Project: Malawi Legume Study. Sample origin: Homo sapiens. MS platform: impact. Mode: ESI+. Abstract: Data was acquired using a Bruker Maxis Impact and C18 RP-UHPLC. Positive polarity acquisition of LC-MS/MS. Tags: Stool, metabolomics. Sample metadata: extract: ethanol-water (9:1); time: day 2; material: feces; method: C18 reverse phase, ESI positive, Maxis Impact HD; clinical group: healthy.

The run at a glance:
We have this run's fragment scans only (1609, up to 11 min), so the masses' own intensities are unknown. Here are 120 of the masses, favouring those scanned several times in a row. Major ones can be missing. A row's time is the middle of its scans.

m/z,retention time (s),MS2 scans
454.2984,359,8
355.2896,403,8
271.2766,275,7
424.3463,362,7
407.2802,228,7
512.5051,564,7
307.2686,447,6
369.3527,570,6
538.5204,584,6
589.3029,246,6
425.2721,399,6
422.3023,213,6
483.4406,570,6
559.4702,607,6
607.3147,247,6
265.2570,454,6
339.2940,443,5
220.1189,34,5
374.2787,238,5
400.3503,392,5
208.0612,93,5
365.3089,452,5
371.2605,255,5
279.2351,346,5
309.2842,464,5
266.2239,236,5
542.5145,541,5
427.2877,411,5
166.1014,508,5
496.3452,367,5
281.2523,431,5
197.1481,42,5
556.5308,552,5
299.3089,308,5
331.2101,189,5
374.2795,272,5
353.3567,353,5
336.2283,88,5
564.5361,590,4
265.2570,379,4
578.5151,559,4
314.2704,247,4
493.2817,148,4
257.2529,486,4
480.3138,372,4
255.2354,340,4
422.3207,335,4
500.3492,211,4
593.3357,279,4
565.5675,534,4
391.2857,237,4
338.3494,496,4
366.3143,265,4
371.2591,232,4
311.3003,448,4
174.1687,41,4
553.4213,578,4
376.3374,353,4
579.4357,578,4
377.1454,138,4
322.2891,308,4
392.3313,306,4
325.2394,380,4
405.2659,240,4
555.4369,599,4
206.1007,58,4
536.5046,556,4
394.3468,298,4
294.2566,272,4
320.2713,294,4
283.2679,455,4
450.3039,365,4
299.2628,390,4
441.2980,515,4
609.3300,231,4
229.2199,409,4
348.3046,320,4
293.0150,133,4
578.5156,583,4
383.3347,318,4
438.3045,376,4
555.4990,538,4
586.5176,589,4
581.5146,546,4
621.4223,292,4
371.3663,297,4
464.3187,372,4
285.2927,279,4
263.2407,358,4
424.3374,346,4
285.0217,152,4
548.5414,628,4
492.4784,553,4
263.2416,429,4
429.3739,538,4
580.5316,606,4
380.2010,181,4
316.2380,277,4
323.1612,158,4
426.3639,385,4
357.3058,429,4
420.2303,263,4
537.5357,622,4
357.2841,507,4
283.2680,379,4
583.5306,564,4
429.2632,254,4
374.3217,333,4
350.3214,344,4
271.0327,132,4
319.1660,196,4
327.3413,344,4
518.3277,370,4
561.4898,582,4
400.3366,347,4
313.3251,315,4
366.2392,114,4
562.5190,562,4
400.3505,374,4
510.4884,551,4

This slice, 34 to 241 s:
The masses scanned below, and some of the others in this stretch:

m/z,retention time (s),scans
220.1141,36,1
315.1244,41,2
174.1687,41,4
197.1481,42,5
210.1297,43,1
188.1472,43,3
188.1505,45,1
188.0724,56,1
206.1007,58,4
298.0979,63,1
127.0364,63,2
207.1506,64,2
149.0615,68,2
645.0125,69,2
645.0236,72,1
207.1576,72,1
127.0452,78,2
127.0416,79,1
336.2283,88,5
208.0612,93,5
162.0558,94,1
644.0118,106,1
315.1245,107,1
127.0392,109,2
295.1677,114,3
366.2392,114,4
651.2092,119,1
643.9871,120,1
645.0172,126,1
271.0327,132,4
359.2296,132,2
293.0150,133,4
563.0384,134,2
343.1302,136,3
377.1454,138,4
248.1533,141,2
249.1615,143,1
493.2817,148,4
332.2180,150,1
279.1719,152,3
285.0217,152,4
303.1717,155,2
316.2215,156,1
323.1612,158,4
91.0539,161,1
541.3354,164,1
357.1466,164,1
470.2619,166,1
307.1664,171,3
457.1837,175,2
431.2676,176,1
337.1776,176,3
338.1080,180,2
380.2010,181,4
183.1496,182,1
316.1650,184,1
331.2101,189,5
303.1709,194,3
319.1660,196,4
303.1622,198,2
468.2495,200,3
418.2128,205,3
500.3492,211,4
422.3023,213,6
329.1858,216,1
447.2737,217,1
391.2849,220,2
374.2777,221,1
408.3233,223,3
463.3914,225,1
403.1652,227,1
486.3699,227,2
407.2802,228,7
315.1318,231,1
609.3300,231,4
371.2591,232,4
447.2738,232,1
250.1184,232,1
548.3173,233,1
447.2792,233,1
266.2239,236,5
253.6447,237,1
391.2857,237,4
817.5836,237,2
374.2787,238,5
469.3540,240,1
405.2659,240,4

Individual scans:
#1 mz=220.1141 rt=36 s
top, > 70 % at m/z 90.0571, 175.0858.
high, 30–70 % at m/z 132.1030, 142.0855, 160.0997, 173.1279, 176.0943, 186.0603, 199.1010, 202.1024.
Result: Mass differences fit H2O to 202.1024. Small ions: 132.1030 C6H14NO2+.

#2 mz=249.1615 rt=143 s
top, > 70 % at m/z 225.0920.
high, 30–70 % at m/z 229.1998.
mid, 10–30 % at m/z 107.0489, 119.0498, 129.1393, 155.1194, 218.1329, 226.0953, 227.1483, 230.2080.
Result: Small ions: 155.1194 C8H15N2O+, 129.1393 C7H17N2+.

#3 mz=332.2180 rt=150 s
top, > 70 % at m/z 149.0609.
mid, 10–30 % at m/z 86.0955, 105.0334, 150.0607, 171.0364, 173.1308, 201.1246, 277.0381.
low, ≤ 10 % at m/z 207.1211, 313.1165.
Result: Likely formula C15H29N3O5 ([M+H]+, ion C15H30N3O5+). A better scan would help confirm this. (p = 0.91).
Peak assignments:
  201.1246 C9H17N2O3+
  149.0609 C9H9O2+
  105.0334 C7H5O+
  86.0955 C5H12N+
Structure candidates for C15H29N3O5 [M+H]+, most likely first:
  0.14 Ser-Leu-Leu, CC(C)CC(NC(=O)C(CC(C)C)NC(=O)C(N)CO)C(=O)O
  0.04 Ser-Ile-Leu, CCC(C)C(NC(=O)C(N)CO)C(=O)NC(CC(C)C)C(=O)O
  0.04 Ser-Leu-Ile, CCC(C)C(NC(=O)C(CC(C)C)NC(=O)C(N)CO)C(=O)O
  0.03 Ser-Ile-Ile, CCC(C)C(NC(=O)C(NC(=O)C(N)CO)C(C)CC)C(=O)O
  0.75 none of these

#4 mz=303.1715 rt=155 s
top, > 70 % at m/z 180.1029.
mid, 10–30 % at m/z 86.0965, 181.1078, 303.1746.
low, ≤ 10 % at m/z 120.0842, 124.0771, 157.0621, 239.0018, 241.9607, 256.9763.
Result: Tentative composition C17H23N2O3+. (p = 0.53).
Peak assignments:
  180.1029 C10H14NO2+
  157.0621 C6H9N2O3+
  124.0771 C7H10NO+
  86.0965 C5H12N+

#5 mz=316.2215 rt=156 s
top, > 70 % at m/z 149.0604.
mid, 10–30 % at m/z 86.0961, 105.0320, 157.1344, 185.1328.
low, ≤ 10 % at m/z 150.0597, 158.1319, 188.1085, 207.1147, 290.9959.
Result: Likely formula C15H29N3O4 ([M+H]+, ion C15H30N3O4+). A better scan would help confirm this. (p = 0.76).
Peak assignments:
  188.1085 C12H14NO+
  185.1328 C14H17+
  157.1344 C8H17N2O+
  149.0604 C9H9O2+
  86.0961 C5H12N+
Structure candidates for C15H29N3O4 [M+H]+, most likely first:
  0.09 Ala-Leu-Leu, CC(C)CC(NC(=O)C(CC(C)C)NC(=O)C(C)N)C(=O)O
  0.04 Ala-Leu-Ile, CCC(C)C(NC(=O)C(CC(C)C)NC(=O)C(C)N)C(=O)O
  0.03 Ala-Ile-Ile, CCC(C)C(NC(=O)C(NC(=O)C(C)N)C(C)CC)C(=O)O
  0.03 Ala-Ile-Leu, CCC(C)C(NC(=O)C(C)N)C(=O)NC(CC(C)C)C(=O)O
  0.81 none of these

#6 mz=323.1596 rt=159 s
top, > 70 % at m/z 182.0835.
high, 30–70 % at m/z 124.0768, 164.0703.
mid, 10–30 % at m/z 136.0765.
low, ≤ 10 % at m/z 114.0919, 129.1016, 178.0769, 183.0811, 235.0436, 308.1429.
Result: Tentative composition C16H23N2O5+. (p = 0.51).
Peak assignments:
  183.0811 C13H11O+
  164.0703 C9H10NO2+
  136.0765 C8H10NO+
  129.1016 C6H13N2O+
  124.0768 C7H10NO+
  114.0919 C6H12NO+

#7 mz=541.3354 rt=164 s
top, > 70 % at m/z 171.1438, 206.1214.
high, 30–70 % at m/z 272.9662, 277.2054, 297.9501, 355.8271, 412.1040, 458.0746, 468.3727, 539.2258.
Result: Tentative composition C30H45N4O5+. A better scan would help confirm this.

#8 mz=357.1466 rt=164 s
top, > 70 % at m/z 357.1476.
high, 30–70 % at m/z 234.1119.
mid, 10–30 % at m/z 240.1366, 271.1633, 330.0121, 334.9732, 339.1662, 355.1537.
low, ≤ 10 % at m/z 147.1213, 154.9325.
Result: Tentative composition C19H21N2O5+. A better scan would help confirm this.

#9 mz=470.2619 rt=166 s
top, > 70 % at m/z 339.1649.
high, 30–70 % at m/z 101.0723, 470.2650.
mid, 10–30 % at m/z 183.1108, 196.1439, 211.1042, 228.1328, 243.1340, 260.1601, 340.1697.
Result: Tentative composition C21H36N5O7+. (p = 0.67).
Peak assignments:
  470.2650 precursor
  339.1649 C15H23N4O5+
  260.1601 C11H22N3O4+
  243.1340 C11H19N2O4+
  228.1328 C10H18N3O3+
  211.1042 C5H15N4O5+
  196.1439 C10H18N3O+
  101.0723 C4H9N2O+

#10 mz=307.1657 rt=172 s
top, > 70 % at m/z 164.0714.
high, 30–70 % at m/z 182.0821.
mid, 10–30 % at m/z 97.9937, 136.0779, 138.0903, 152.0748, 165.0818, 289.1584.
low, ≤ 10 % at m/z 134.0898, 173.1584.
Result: Tentative composition C16H23N2O4+. (p = 0.54).
Peak assignments:
  182.0821 C9H12NO3+
  164.0714 C9H10NO2+
  138.0903 C8H12NO+

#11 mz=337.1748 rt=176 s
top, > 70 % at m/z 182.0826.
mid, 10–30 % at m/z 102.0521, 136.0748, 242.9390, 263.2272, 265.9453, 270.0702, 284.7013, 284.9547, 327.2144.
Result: Tentative composition C17H25N2O5+. A better scan would help confirm this.

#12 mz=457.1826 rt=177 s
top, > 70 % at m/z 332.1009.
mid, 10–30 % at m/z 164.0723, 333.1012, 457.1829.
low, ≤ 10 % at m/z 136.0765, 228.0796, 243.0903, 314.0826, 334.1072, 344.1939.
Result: Unassigned.

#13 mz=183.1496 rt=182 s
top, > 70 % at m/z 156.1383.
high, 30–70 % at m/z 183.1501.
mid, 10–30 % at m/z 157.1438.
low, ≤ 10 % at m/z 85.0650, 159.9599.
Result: Likely formula C10H18N2O ([M+H]+, ion C10H19N2O+). A better scan would help confirm this. (p = 0.89).
Peak assignments:
  183.1501 precursor
  156.1383 C9H18NO+
  85.0650 C5H9O+

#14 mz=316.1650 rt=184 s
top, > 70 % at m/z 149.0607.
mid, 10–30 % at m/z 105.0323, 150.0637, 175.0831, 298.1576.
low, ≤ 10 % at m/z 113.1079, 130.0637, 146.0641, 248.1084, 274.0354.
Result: Likely formula C17H21N3O3 ([M+H]+, ion C17H22N3O3+). A better scan would help confirm this. (p = 0.72).
Peak assignments:
  298.1576 C17H20N3O2+
  149.0607 C9H9O2+
  130.0637 C9H8N+
  113.1079 C6H13N2+

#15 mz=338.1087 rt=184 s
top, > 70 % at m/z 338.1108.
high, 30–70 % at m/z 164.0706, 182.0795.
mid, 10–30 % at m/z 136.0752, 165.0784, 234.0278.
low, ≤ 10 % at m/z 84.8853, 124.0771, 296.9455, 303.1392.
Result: Small ions: 124.0771 C7H10NO+.

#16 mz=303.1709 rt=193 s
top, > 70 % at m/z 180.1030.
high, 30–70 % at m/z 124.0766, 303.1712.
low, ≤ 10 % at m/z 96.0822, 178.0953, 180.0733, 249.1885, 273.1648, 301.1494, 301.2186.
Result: Tentative composition C17H23N2O3+. (p = 0.56).
Peak assignments:
  303.1712 precursor
  180.1030 C10H14NO2+
  124.0766 C7H10NO+
  96.0822 C6H10N+
Structure candidates for C17H22N2O3 [M+H]+, most likely first:
  0.05 CCc1noc(C)c1COc1cc(N(C)C)ccc1C(C)=O
  0.04 C=CCN(CC=C)C(=O)N(C)CC1COc2ccccc2O1
  0.03 CCCn1c(C)cc(=O)c(O)c1CNc1ccc(OC)cc1
  0.88 none of these

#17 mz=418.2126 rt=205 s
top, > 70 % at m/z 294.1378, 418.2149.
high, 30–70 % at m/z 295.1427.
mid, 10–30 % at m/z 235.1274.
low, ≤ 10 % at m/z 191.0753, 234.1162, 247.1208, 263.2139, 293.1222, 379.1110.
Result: Tentative composition C25H28N3O3+. A better scan would help confirm this. (p = 0.84)

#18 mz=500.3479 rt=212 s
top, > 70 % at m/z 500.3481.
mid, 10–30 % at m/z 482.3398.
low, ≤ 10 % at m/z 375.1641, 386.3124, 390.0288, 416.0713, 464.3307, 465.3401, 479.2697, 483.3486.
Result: Mass differences fit H2O to 482.3398. Candidate ion formulas, none certain: C29H46N3O4+ 0.41.

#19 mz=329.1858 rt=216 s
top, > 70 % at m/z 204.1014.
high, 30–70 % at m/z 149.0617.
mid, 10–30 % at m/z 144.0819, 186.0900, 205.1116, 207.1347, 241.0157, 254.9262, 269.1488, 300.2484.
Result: Likely formula C19H24N2O3 ([M+H]+, ion C19H25N2O3+). A better scan would help confirm this. (p = 0.75).
Peak assignments:
  204.1014 C12H14NO2+
  186.0900 C12H12NO+
  144.0819 C10H10N+

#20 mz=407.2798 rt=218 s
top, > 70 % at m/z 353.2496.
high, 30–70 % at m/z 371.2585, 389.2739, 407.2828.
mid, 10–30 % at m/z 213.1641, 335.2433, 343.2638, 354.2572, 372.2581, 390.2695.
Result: The ion is C24H39O5+. (p = 1.00).
Peak assignments:
  407.2828 precursor
  371.2585 C24H35O3+
  353.2496 C24H33O2+
  343.2638 C23H35O2+
  213.1641 C16H21+
Structure candidates for C24H38O5 [M+H]+, most likely first:
  0.07 3-alpha-7-beta-12-keto, CC(CCC(=O)O)C1CCC2C3C(O)CC4CC(O)CCC4(C)C3CC(=O)C12C
  0.05 3alpha,9alpha-Dihydroxy-11-oxo-5beta-cholan-24-oic Acid, CC(CCC(=O)O)C1CCC2C3CCC4CC(O)CCC4(C)C3(O)C(=O)CC12C
  0.05 3alpha,12beta-Dihydroxy-11-oxo-5beta-cholan-24-oic Acid, CC(CCC(=O)O)C1CCC2C3CCC4CC(O)CCC4(C)C3C(=O)C(O)C12C
  0.04 7-Ketodeoxycholic acid, CC(CCC(=O)O)C1CCC2C3C(=O)CC4CC(O)CCC4(C)C3CC(O)C12C
  0.79 none of these

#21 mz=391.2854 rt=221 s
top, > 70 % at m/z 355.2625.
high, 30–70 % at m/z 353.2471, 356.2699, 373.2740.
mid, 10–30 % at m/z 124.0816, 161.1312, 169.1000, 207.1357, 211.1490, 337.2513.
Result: The ion is C24H39O4+. (p = 1.00).
Peak assignments:
  373.2740 C24H37O3+
  355.2625 C24H35O2+
  337.2513 C24H33O+
  211.1490 C16H19+
  169.1000 C13H13+
  161.1312 C12H17+

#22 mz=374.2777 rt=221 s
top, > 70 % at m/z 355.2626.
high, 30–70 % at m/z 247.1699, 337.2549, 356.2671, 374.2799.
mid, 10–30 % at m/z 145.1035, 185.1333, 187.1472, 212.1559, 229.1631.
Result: Mass differences fit H2O to 356.2671.

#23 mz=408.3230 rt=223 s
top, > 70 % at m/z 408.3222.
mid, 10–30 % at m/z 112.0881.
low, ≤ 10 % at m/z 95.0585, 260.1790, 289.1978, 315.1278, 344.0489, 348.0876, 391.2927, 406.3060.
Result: Tentative composition C23H42N3O3+.

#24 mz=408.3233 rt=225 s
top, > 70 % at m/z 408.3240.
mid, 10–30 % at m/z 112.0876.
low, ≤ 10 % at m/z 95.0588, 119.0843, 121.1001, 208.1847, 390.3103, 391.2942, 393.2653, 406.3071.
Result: Tentative composition C23H42N3O3+. (p = 0.81).
Peak assignments:
  408.3240 precursor
  391.2942 C23H39N2O3+
  390.3103 C23H40N3O2+
  121.1001 C9H13+
  119.0843 C9H11+
  112.0876 C5H10N3+

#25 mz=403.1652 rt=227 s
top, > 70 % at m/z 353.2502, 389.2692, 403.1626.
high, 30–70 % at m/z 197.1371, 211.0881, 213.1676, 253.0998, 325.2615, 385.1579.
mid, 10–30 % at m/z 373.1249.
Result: Unknown.

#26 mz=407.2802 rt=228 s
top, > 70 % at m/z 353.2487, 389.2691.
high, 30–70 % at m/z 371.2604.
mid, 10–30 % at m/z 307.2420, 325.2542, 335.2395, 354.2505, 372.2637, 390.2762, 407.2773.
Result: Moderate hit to 3-alpha-7-beta-12-keto, CC(CCC(=O)O)C1CCC2C3C(O)CC4CC(O)CCC4(C)C3CC(=O)C12C; C24H38O5 as [M+H]+. The formula is firmer than the structure.
Peak assignments:
  407.2773 precursor
  389.2691 C24H37O4+
  371.2604 C24H35O3+
  353.2487 C24H33O2+
  335.2395 C24H31O+
  325.2542 C23H33O+
  307.2420 C23H31+

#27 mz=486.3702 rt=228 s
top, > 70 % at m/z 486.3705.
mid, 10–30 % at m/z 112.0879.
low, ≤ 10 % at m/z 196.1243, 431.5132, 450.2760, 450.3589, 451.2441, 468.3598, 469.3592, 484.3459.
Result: Mass differences fit H2O to 468.3598.

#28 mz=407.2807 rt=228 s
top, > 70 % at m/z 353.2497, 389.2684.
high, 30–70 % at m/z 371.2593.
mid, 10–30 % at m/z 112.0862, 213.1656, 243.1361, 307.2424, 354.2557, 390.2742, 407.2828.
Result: The ion is C24H39O5+. (p = 1.00). Likely class: Steroids and steroid derivatives.
Peak assignments:
  407.2828 precursor
  389.2684 C24H37O4+
  371.2593 C24H35O3+
  353.2497 C24H33O2+
  307.2424 C23H31+
  213.1656 C16H21+

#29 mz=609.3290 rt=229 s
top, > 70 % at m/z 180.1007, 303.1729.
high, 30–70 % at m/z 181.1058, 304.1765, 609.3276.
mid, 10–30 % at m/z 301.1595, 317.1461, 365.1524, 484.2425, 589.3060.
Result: Tentative composition C33H45N4O7+. (p = 0.52).
Peak assignments:
  609.3276 precursor
  484.2425 C26H34N3O6+
  365.1524 C21H21N2O4+
  317.1461 C12H21N4O6+
  301.1595 C22H21O+

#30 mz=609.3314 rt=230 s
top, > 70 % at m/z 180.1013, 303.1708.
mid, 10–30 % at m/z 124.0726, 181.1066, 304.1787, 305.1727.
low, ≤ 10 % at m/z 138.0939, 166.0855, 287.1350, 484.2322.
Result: Tentative composition C33H45N4O7+. (p = 0.52). Likely class: Tetrapyrroles and derivatives.
Peak assignments:
  484.2322 C27H34NO7+
  303.1708 C17H23N2O3+
  287.1350 C11H19N4O5+
  180.1013 C10H14NO2+
  166.0855 C9H12NO2+

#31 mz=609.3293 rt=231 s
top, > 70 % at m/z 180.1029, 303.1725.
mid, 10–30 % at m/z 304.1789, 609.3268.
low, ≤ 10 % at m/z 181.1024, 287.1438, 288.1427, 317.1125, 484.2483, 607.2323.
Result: Likely formula C33H44N4O7 ([M+H]+, ion C33H45N4O7+). (p = 0.83).
Peak assignments:
  609.3268 precursor
  317.1125 C16H17N2O5+
  288.1427 C13H22NO6+
  287.1438 C21H19O+
  181.1024 C14H13+
  180.1029 C10H14NO2+

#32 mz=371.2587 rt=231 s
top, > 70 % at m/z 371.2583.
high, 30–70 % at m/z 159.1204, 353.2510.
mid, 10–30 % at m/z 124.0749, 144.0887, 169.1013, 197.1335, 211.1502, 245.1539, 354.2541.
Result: Appears at about the same time as scan 26, and together they fit one molecule, C24H38O5, as [M+H]+ there and [M+H-2H2O]+ here. The ion is then C24H35O3+.

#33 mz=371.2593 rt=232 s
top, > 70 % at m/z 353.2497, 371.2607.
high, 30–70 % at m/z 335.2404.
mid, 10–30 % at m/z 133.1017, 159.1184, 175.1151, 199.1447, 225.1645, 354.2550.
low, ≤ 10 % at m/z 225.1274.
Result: Elutes with scan 26, and the two masses fit one molecule, C24H38O5, as [M+H]+ there and [M+H-2H2O]+ here. So this ion is probably C24H35O3+.
Peak assignments:
  371.2607 precursor
  353.2497 C24H33O2+
  225.1645 C17H21+
  225.1274 C16H17O+
  133.1017 C10H13+

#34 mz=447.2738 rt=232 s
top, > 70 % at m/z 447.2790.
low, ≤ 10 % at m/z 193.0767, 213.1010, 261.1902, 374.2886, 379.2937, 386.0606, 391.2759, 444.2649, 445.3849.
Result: Tentative composition C26H39O6+. Another ion of the same compound would help confirm this.

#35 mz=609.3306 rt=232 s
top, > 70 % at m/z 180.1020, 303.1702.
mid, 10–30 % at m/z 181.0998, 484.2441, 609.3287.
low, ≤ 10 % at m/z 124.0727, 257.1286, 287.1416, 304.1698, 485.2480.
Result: Likely formula C33H44N4O7 ([M+H]+, ion C33H45N4O7+). A better scan would help confirm this. (p = 0.81).
Peak assignments:
  609.3287 precursor
  485.2480 C30H33N2O4+
  304.1698 C21H22NO+
  303.1702 C17H23N2O3+
  257.1286 C15H17N2O2+
  181.0998 C14H13+
  180.1020 C10H14NO2+
Structure candidates for C33H44N4O7 [M+H]+, most likely first:
  0.25 CCC1=C(C)C(Cc2[nH]c(Cc3[nH]c(CC4NC(=O)C(C)=C4CCO)c(C)c3CCC(=O)O)c(CCC(=O)O)c2C)NC1=O
  0.03 CC=C1C(=O)NC(Cc2[nH]c(Cc3[nH]c(=CC4NC(=O)C(C)C4CC)c(=CO)c3CCC(=O)O)c(CCC(=O)O)c2C)C1C
  0.03 CCC1C(=O)NC(Cc2[nH]c(Cc3[nH]c(C=C4NC(=O)C(C)C4CC)c(C)c3CCC(=O)O)c(CCC(=O)O)c2C)C1=CO
  0.69 none of these

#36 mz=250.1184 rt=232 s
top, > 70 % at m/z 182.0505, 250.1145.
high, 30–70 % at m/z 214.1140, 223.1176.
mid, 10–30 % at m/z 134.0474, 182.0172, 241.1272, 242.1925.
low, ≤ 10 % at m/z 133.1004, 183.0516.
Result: Not annotated.

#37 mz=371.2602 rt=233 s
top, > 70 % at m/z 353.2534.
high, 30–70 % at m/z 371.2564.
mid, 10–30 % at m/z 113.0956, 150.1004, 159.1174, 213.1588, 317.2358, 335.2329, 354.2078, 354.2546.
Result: Elutes with scan 26, and the two masses fit one molecule, C24H38O5, as [M+H]+ there and [M+H-2H2O]+ here. Without that clue: Small ions: 159.1174 C12H15+.

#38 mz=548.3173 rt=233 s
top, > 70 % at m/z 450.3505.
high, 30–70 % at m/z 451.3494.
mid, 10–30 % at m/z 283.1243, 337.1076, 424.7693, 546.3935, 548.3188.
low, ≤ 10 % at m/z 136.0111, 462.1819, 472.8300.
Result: Likely formula C29H45N3O5S ([M+H]+, ion C29H46N3O5S+). A better scan would help confirm this. (p = 0.72).
Peak assignments:
  548.3188 precursor
  450.3505 C29H44N3O+
  337.1076 C17H21O5S+
Structure candidates for C29H45N3O5S [M+H]+, most likely first:
  0.23 CC1CCC2C(=CCCC2(C)C)C1(C)CCC(CCCC1=CCN(CCc2cnc[nH]2)C1=O)OS(=O)(=O)O
  0.20 CC1CCC2C(=CCCC2(C)C)C1(C)CCC(CCCC1=CC(=O)N(CCc2cnc[nH]2)C1)OS(=O)(=O)O
  0.57 none of these

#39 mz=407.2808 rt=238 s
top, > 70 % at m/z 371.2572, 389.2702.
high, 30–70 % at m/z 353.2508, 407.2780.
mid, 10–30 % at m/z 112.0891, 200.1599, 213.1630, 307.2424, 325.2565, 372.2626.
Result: The ion is C24H39O5+. (p = 1.00).
Peak assignments:
  407.2780 precursor
  389.2702 C24H37O4+
  371.2572 C24H35O3+
  353.2508 C24H33O2+
  307.2424 C23H31+
  213.1630 C16H21+

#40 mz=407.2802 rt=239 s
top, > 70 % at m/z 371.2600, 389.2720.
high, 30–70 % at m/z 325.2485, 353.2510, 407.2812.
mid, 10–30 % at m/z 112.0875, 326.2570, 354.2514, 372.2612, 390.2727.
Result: The ion is C24H39O5+. A better scan would help confirm this. (p = 0.97).
Peak assignments:
  407.2812 precursor
  389.2720 C24H37O4+
  371.2600 C24H35O3+
  353.2510 C24H33O2+

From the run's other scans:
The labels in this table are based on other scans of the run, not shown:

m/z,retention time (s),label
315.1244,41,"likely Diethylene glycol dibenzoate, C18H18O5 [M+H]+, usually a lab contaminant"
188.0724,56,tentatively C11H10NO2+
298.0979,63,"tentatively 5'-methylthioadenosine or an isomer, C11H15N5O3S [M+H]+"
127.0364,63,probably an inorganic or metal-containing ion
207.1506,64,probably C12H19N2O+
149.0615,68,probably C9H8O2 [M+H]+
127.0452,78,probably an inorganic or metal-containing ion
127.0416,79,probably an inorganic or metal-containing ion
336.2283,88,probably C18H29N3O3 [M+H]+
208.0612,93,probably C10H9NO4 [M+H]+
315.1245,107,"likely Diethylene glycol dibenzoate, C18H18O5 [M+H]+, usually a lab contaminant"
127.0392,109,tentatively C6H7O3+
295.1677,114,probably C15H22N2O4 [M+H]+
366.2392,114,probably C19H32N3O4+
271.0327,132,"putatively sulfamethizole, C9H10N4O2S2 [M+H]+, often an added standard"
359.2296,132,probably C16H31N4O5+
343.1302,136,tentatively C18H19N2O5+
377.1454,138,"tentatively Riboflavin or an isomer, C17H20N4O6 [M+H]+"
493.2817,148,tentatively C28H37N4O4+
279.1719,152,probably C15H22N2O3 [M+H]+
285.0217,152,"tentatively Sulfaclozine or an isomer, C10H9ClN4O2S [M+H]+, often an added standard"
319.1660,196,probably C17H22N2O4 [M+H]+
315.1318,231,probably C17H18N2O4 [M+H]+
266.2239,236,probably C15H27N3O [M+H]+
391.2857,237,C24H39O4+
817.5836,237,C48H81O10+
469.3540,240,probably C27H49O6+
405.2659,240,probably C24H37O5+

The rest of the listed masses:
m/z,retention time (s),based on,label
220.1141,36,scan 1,unlabelled
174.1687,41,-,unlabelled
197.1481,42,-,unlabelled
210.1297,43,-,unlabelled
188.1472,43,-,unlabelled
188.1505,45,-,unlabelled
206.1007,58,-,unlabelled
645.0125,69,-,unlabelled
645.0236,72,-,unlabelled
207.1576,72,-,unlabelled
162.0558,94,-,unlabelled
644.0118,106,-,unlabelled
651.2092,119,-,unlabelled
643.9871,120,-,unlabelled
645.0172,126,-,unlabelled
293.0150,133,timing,"probably [M+Na]+ of the molecule that gives 271.0327 (putatively sulfamethizole), often an added standard"
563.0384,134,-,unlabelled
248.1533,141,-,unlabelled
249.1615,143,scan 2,unlabelled
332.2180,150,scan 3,probably C15H29N3O5 [M+H]+
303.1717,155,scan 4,tentatively C17H23N2O3+
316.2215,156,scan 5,probably C15H29N3O4 [M+H]+
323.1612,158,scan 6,tentatively C16H23N2O5+
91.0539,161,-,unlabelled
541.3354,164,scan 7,tentatively C30H45N4O5+
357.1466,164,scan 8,tentatively C19H21N2O5+
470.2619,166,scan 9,tentatively C21H36N5O7+
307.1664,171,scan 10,tentatively C16H23N2O4+
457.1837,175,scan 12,unlabelled
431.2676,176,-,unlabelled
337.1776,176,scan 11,tentatively C17H25N2O5+
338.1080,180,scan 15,unlabelled
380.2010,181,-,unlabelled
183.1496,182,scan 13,probably C10H18N2O [M+H]+
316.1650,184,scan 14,probably C17H21N3O3 [M+H]+
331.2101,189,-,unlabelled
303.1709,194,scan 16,tentatively C17H23N2O3+
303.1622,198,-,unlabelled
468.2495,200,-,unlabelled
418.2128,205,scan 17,tentatively C25H28N3O3+
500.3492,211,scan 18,unlabelled
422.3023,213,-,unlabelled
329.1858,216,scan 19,probably C19H24N2O3 [M+H]+
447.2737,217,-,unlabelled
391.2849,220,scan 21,C24H39O4+
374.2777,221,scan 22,unlabelled
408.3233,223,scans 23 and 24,tentatively C23H42N3O3+
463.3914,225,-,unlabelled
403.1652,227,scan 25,unlabelled
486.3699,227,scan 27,unlabelled
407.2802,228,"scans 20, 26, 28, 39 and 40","tentatively 3-alpha-7-beta-12-keto or an isomer, C24H38O5 [M+H]+"
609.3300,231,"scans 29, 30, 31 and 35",probably C33H44N4O7 [M+H]+
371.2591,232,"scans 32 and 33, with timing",probably [M+H-2H2O]+ of the molecule that gives 407.2802 (tentatively 3-alpha-7-beta-12-keto or an isomer)
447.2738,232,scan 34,tentatively C26H39O6+
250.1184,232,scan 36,unlabelled
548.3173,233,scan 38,probably C29H45N3O5S [M+H]+
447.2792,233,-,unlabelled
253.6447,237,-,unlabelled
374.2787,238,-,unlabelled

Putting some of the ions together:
- At 132 s, 2 masses probably come from one molecule, putatively sulfamethizole (C9H10N4O2S2), often an added standard: 271.0327 [M+H]+ and 293.0150 [M+Na]+.
- At 228 s, 2 masses probably come from one molecule, tentatively 3-alpha-7-beta-12-keto or an isomer (C24H38O5): 407.2802 [M+H]+ and 371.2591 [M+H-2H2O]+.